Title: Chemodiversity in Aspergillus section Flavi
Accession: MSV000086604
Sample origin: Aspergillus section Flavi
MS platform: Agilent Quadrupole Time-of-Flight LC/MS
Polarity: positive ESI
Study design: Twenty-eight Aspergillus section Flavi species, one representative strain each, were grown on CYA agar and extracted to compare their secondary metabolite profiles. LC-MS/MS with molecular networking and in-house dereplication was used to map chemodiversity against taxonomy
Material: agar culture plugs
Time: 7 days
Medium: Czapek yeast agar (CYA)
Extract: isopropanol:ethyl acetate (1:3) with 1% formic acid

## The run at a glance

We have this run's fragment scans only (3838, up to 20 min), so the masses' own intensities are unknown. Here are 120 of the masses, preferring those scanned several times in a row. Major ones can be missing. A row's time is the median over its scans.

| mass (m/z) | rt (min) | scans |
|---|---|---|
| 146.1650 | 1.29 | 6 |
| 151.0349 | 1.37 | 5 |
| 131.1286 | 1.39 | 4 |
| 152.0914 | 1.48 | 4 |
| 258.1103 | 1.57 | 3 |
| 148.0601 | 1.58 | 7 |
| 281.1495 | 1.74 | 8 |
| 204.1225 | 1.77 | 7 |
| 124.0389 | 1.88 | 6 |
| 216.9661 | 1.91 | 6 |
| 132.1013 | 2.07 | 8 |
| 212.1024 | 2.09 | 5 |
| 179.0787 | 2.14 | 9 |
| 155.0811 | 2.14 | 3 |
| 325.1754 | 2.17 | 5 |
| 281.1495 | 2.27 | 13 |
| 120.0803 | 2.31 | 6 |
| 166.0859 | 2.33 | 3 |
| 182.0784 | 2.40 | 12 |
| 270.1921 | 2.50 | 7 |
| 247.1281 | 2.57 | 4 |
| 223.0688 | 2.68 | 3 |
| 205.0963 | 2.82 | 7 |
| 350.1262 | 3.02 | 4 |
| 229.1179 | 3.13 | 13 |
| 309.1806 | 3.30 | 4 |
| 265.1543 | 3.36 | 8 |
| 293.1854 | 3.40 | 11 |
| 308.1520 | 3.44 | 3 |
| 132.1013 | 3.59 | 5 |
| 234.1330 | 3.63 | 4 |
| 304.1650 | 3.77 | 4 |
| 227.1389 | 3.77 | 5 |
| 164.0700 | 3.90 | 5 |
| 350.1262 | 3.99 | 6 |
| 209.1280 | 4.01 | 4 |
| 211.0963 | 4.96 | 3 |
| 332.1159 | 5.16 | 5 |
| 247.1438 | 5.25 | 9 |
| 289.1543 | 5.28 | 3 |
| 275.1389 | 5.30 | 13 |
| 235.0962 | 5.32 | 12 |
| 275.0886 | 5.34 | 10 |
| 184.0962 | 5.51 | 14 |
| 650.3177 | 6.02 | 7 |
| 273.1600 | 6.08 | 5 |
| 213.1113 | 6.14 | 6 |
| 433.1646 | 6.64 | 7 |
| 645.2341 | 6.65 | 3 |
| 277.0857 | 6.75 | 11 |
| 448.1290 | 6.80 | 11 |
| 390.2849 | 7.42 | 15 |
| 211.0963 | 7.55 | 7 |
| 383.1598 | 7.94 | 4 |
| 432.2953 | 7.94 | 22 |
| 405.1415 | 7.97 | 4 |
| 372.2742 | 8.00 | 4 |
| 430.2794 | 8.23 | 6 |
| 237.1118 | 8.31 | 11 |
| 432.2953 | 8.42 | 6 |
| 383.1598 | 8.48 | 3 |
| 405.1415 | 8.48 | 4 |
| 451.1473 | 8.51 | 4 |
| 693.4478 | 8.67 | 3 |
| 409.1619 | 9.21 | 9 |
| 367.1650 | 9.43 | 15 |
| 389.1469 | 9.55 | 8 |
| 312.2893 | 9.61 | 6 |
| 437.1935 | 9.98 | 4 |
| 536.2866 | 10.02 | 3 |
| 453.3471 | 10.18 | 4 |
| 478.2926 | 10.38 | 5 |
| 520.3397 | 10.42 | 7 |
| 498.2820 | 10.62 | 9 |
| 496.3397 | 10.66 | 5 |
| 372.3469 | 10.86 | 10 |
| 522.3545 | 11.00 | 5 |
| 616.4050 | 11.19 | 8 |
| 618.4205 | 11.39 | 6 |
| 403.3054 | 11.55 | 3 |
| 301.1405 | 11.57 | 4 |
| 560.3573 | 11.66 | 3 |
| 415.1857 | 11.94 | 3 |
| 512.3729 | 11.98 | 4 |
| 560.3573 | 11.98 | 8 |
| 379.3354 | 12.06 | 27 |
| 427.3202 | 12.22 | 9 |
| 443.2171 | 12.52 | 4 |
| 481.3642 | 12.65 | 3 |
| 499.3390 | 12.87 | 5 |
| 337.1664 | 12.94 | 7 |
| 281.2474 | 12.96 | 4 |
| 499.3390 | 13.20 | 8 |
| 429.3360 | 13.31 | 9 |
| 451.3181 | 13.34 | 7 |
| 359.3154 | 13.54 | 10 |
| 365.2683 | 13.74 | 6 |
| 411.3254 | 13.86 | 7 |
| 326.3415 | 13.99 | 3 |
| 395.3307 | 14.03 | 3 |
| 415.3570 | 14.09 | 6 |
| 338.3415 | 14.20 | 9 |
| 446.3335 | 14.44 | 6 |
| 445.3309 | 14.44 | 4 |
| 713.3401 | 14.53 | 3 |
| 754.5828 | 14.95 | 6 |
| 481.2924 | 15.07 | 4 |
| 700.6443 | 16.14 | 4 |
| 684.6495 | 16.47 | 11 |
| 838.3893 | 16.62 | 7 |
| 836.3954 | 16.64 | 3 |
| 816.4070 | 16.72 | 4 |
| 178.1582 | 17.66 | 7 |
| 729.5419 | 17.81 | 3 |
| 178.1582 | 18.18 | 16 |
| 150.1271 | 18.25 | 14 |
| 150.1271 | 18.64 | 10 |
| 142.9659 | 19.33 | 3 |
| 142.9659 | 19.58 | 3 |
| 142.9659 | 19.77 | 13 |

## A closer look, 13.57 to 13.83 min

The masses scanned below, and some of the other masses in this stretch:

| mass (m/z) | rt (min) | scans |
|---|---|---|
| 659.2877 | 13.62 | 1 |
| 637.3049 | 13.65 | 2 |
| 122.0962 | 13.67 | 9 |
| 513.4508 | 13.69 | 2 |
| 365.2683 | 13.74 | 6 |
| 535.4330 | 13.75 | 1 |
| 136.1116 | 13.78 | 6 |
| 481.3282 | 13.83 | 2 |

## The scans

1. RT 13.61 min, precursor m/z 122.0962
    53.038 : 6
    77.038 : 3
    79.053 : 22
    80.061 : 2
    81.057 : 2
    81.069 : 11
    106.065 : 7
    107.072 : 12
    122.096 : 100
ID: Fragment formulas: 106.065 C7H8N+, 81.069 C6H9+, 79.053 C6H7+, 77.038 C6H5+, 53.038 C4H5+. Composition C8H12N+; not identified further. Estimated probability 1.00. Likely class: Pyridines and derivatives.

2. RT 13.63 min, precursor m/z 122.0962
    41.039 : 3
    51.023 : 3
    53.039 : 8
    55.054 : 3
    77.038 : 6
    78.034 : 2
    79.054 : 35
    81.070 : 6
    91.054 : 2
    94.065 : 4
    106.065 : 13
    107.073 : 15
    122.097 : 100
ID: Likely formula C8H11N ([M+H]+, ion C8H12N+). Estimated probability 0.97. Likely class: Pyridines and derivatives.
Candidates for C8H11N [M+H]+, with the chance of each:
0.48 2,4,6-Trimethylpyridine, Cc1cc(C)nc(C)c1
0.06 2,3,6-trimethylpyridine, Cc1ccc(C)c(C)n1
0.46 something else

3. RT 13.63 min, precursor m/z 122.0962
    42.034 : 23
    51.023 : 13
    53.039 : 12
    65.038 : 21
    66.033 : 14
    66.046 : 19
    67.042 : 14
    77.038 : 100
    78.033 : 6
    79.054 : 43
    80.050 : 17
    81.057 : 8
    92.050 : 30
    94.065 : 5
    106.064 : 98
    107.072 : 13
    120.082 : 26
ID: Assigned ions: 106.064 C7H8N+, 92.050 C6H6N+, 79.054 C6H7+, 77.038 C6H5+, 65.038 C5H5+, 42.034 C2H4N+. Likely formula C8H11N ([M+H]+, ion C8H12N+). Estimated probability 0.99. Likely class: Pyridines and derivatives.
Candidates for C8H11N [M+H]+, with the chance of each:
0.28 2,4,6-Trimethylpyridine, Cc1cc(C)nc(C)c1
0.06 2,3,6-trimethylpyridine, Cc1ccc(C)c(C)n1
0.04 2,3,5-Trimethylpyridine, Cc1cnc(C)c(C)c1
0.62 something else

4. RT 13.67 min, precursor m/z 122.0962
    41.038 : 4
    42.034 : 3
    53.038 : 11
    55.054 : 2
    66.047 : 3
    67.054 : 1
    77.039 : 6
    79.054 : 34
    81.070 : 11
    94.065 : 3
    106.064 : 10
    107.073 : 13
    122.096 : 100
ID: Composition C8H12N+; not identified further. Estimated probability 1.00. Likely class: Pyridines and derivatives.

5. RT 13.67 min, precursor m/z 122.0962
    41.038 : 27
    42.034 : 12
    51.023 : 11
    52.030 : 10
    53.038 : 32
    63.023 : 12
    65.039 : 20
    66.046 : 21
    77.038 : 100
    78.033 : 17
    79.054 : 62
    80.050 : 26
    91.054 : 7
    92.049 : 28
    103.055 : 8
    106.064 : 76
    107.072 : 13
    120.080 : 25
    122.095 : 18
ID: Likely formula C8H11N ([M+H]+, ion C8H12N+). Estimated probability 0.99. Likely class: Pyridines and derivatives.
Candidates for C8H11N [M+H]+, with the chance of each:
0.28 2,4,6-Trimethylpyridine, Cc1cc(C)nc(C)c1
0.06 2,3,6-trimethylpyridine, Cc1ccc(C)c(C)n1
0.04 2,3,5-Trimethylpyridine, Cc1cnc(C)c(C)c1
0.62 something else

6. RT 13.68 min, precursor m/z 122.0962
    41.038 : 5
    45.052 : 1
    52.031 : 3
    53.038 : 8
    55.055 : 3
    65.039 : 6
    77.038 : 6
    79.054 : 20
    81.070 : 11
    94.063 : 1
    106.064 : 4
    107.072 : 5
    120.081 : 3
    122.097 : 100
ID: Composition C8H12N+; not identified further. Estimated probability 1.00. Likely class: Pyridines and derivatives.

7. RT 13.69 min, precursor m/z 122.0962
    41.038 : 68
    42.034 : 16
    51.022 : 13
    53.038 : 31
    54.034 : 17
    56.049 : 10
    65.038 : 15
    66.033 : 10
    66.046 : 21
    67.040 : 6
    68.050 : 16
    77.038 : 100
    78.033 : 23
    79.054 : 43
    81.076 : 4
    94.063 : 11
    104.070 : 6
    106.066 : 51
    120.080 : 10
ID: Likely formula C8H11N ([M+H]+, ion C8H12N+). Estimated probability 0.97. Likely class: Pyridines and derivatives.
Candidates for C8H11N [M+H]+, with the chance of each:
0.28 2,4,6-Trimethylpyridine, Cc1cc(C)nc(C)c1
0.06 2,3,6-trimethylpyridine, Cc1ccc(C)c(C)n1
0.04 2,3,5-Trimethylpyridine, Cc1cnc(C)c(C)c1
0.62 something else

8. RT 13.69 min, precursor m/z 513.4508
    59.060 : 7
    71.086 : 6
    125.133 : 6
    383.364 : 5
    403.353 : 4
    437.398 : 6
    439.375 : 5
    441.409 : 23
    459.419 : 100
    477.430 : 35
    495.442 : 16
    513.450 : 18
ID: Peaks explained: 477.430 C31H57O3+, 459.419 C31H55O2+. Likely formula C31H60O5 ([M+H]+, ion C31H61O5+). Estimated probability 0.91.

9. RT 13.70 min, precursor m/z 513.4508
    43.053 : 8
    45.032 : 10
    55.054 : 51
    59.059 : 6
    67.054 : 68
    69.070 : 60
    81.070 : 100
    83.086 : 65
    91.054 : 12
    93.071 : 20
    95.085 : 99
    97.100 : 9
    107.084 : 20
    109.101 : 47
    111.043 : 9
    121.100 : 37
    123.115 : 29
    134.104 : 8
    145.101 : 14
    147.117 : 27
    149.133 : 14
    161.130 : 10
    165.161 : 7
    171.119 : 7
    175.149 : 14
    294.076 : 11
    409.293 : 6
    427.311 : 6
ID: Peaks explained: 95.085 C7H11+, 83.086 C6H11+, 81.070 C6H9+, 67.054 C5H7+. Ion formula probably C31H61O5+.

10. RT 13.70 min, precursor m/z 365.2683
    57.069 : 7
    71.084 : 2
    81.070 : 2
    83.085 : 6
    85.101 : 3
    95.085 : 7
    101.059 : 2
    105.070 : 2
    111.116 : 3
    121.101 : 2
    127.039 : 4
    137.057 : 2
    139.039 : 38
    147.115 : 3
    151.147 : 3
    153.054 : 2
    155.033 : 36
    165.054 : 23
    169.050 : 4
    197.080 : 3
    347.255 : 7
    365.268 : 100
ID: Assigned product ions: 155.033 C7H7O4+, 139.039 C7H7O3+. Composition C22H37O4+; not identified further. Estimated probability 1.00. Likely class: Organooxygen compounds.

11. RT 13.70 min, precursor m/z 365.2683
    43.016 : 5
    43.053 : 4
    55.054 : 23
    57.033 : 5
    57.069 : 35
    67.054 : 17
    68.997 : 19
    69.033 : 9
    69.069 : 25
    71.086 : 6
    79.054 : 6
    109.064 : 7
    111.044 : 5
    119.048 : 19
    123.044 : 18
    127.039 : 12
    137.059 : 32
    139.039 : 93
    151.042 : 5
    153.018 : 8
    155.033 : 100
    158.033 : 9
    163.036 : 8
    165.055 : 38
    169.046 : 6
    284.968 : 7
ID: Assigned ions: 165.055 C9H9O3+, 155.033 C7H7O4+, 139.039 C7H7O3+, 57.069 C4H9+. Composition C22H37O4+; not identified further. Estimated probability 0.99. Likely class: Organooxygen compounds.

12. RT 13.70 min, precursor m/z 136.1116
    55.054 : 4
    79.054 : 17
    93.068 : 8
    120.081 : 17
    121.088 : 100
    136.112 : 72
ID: Fragment formulas: 79.054 C6H7+, 55.054 C4H7+. Composition C9H14N+; not identified further. Estimated probability 1.00.

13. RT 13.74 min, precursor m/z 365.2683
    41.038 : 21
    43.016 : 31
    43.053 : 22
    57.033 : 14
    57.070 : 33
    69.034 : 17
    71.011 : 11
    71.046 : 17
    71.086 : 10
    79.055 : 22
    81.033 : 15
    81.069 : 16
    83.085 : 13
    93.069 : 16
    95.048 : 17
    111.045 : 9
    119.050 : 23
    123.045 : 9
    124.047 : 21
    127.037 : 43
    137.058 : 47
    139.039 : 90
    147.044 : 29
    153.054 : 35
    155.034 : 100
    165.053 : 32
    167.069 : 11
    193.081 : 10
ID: Assigned product ions: 155.034 C7H7O4+, 153.054 C8H9O3+, 139.039 C7H7O3+, 57.070 C4H9+. Tentatively 1-(2,4,6-trihydroxyphenyl)hexadecan-1-one, CCCCCCCCCCCCCCCC(=O)c1c(O)cc(O)cc1O or a related isomer (C22H36O4, [M+H]+). Estimated probability 0.51. Likely class: Organooxygen compounds.
Candidates for C22H36O4 [M+H]+, with the chance of each:
0.29 1-(2,4,6-trihydroxyphenyl)hexadecan-1-one, CCCCCCCCCCCCCCCC(=O)c1c(O)cc(O)cc1O
0.71 something else

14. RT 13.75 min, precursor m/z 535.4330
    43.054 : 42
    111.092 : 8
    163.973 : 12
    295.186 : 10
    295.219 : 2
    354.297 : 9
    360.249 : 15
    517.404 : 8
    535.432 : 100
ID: Appears at about the same time as scan 8, and the two masses fit one molecule, C31H60O5, as [M+H]+ there and [M+Na]+ here. The ion is then C31H60NaO5+.

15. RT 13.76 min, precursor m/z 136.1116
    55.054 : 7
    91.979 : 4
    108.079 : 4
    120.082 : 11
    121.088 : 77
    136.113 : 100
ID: Composition C9H14N+; not identified further. A better scan would help confirm this. Estimated probability 0.98.

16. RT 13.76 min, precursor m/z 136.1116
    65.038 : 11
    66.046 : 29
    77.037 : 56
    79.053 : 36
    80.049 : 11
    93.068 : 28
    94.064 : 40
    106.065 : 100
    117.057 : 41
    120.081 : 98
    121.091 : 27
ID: Mass differences fit C3H6 to 94.064, C4H8 to 80.049, C3H9N to 77.037. Composition C9H14N+; not identified further. A better scan would help confirm this. Estimated probability 0.98.

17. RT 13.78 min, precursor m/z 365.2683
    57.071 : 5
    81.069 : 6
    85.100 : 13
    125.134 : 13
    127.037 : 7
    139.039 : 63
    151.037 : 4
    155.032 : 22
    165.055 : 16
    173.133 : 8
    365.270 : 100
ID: Composition C22H37O4+; not identified further. A better scan would help confirm this. Estimated probability 0.94.
Candidates for C22H36O4 [M+H]+, with the chance of each:
0.12 1-(2,4,6-trihydroxyphenyl)hexadecan-1-one, CCCCCCCCCCCCCCCC(=O)c1c(O)cc(O)cc1O
0.88 something else

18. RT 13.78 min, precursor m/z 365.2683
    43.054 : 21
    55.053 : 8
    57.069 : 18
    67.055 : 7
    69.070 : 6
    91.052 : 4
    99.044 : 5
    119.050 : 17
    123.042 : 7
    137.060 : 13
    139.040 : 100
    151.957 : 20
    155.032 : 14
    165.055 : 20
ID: Composition C22H37O4+; not identified further. A better scan would help confirm this.

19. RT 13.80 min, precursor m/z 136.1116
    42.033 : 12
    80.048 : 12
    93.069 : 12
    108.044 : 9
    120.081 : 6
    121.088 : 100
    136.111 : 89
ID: Composition C9H14N+; not identified further. A better scan would help confirm this. Estimated probability 0.98.

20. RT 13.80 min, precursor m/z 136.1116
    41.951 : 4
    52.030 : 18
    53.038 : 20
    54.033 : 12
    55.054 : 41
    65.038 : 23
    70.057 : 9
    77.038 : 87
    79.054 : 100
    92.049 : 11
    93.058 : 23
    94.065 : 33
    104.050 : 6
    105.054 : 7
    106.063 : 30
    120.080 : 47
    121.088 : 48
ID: Peaks explained: 120.080 C8H10N+, 94.065 C6H8N+, 79.054 C6H7+, 77.038 C6H5+, 65.038 C5H5+, 55.054 C4H7+. Composition C9H14N+; not identified further. Estimated probability 1.00.

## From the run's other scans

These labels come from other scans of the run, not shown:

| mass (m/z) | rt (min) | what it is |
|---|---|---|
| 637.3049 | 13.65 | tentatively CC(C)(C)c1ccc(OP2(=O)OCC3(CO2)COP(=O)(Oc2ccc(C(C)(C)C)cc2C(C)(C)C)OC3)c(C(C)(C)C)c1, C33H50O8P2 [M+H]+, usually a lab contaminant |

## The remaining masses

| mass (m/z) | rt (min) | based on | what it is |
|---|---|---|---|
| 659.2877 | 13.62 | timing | probably [M+Na]+ of the molecule that gives 637.3049 (C33H50O8P2), usually a lab contaminant |
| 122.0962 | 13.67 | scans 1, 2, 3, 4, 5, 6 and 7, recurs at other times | probably C8H11N [M+H]+ (perhaps background, or a peak's tail) |
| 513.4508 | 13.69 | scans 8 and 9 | probably C31H60O5 [M+H]+ |
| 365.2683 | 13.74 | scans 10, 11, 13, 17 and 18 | tentatively 1-(2,4,6-trihydroxyphenyl)hexadecan-1-one or an isomer, C22H36O4 [M+H]+ |
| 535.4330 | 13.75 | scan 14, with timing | probably [M+Na]+ of the molecule that gives 513.4508 (C31H60O5) |
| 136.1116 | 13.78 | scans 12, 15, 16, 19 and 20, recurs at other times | C9H14N+ (perhaps background, or a peak's tail) |
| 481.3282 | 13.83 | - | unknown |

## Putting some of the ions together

- At 13.65 min, 2 masses probably come from one molecule, tentatively CC(C)(C)c1ccc(OP2(=O)OCC3(CO2)COP(=O)(Oc2ccc(C(C)(C)C)cc2C(C)(C)C)OC3)c(C(C)(C)C)c1 (C33H50O8P2), usually a lab contaminant: 637.3049 [M+H]+ and 659.2877 [M+Na]+.
- At 13.69 min, 2 masses probably come from one molecule, C31H60O5: 513.4508 [M+H]+ and 535.4330 [M+Na]+.